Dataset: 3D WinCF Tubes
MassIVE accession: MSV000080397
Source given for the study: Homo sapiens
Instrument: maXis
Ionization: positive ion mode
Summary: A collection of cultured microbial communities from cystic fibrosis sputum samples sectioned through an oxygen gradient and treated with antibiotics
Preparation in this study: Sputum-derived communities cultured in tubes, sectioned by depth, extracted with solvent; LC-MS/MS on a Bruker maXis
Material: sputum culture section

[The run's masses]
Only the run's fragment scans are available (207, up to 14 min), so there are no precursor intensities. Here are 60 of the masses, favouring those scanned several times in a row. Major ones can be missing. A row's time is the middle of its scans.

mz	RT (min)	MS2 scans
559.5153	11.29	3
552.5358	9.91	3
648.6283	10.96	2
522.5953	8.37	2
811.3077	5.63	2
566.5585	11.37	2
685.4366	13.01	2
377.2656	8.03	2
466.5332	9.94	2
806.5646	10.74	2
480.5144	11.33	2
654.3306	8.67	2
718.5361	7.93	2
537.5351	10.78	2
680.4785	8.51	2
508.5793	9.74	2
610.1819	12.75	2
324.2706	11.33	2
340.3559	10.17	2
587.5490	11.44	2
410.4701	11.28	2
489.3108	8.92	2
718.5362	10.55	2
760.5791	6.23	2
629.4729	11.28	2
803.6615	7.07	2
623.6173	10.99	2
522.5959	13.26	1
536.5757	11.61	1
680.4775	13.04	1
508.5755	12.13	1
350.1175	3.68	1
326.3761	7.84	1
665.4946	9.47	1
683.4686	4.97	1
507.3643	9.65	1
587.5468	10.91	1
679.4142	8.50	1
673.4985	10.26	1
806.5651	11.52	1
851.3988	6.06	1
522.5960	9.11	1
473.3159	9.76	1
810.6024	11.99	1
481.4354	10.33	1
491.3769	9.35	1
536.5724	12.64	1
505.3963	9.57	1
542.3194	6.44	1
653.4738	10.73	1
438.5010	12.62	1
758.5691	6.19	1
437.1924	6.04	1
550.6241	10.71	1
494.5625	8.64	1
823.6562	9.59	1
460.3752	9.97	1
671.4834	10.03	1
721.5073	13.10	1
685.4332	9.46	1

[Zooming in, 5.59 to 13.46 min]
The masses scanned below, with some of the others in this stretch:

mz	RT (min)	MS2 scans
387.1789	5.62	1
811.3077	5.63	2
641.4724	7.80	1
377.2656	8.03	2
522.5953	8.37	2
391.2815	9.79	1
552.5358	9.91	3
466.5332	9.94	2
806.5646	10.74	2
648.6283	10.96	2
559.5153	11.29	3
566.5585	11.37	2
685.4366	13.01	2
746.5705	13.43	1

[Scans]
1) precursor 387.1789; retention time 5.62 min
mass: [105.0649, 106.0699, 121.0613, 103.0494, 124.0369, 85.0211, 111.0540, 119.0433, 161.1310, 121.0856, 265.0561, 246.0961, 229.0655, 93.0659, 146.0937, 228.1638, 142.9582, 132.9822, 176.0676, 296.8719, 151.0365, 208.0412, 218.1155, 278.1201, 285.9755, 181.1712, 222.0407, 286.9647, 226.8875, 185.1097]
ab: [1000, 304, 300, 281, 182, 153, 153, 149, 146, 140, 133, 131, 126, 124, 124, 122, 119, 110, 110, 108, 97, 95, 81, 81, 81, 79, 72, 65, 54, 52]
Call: Ion formula probably C22H27O6+. This scan alone may not settle the call. Some main peaks are unassigned, so the spectrum may be mixed.

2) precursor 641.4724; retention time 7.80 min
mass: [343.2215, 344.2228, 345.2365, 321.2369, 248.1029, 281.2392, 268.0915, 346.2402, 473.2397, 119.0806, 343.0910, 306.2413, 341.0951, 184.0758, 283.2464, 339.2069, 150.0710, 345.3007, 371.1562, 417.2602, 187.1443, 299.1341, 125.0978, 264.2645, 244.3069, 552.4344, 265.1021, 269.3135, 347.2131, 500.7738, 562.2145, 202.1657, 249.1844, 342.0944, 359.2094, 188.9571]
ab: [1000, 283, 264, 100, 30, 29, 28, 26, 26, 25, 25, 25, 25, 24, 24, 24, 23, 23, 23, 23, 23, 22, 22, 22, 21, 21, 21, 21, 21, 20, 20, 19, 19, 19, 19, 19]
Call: No confident formula. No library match.

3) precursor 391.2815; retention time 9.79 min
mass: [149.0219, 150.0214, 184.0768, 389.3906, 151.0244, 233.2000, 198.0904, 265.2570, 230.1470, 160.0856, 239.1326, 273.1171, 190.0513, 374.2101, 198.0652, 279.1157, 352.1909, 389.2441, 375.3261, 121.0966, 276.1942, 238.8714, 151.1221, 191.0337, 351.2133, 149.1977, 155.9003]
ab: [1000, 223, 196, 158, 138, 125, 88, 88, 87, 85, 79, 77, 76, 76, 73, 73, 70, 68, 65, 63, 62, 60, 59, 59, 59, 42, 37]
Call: [M+H]+ of C24H38O4; a weak lead is Dioctyl Phthalate, CCCCCCCCOC(=O)c1ccccc1C(=O)OCCCCCCCC or something close to it.
Peaks:
- 149.0219: C8H5O3+

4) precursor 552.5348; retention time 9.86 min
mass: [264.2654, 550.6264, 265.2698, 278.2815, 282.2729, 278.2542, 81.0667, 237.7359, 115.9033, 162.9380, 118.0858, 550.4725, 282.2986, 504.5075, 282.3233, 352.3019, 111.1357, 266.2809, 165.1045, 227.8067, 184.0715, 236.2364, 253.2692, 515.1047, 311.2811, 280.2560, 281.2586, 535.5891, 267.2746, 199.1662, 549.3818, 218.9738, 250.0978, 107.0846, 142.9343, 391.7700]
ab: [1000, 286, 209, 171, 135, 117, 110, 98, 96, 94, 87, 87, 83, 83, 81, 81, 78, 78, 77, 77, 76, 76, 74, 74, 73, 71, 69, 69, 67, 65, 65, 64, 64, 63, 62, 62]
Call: Likely formula C35H69NO3 ([M+H]+, ion C35H70NO3+). Class: Sphingolipids.
Peaks:
- 278.2815: C19H36N+
- 264.2654: C18H34N+
- 236.2364: C16H30N+
- 118.0858: C5H12NO2+
- 107.0846: C8H11+

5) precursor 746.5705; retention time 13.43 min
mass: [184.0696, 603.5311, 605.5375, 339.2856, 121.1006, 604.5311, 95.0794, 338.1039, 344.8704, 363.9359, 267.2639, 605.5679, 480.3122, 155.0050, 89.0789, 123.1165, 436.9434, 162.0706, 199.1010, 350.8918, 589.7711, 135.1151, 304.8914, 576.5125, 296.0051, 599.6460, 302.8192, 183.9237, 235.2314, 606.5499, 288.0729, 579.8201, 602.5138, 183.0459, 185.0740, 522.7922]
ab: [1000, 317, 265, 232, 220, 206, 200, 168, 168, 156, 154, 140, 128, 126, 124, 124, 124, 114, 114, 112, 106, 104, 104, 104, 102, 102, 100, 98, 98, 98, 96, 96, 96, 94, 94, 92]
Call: Ion formula probably C41H81NO8P+.

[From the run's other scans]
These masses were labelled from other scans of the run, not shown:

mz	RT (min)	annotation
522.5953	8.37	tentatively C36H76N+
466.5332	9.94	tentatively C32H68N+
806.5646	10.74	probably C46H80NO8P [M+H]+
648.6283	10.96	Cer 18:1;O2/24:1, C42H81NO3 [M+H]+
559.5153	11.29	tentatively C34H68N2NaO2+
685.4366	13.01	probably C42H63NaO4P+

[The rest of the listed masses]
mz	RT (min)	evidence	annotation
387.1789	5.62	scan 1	tentatively C22H27O6+ (the spectrum may be mixed)
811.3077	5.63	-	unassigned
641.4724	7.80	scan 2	unassigned
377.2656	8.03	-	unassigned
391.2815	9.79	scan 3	tentatively Dioctyl Phthalate or an isomer, C24H38O4 [M+H]+, usually a lab contaminant
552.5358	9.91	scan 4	probably C35H69NO3 [M+H]+
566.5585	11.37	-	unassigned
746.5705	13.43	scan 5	tentatively C41H81NO8P+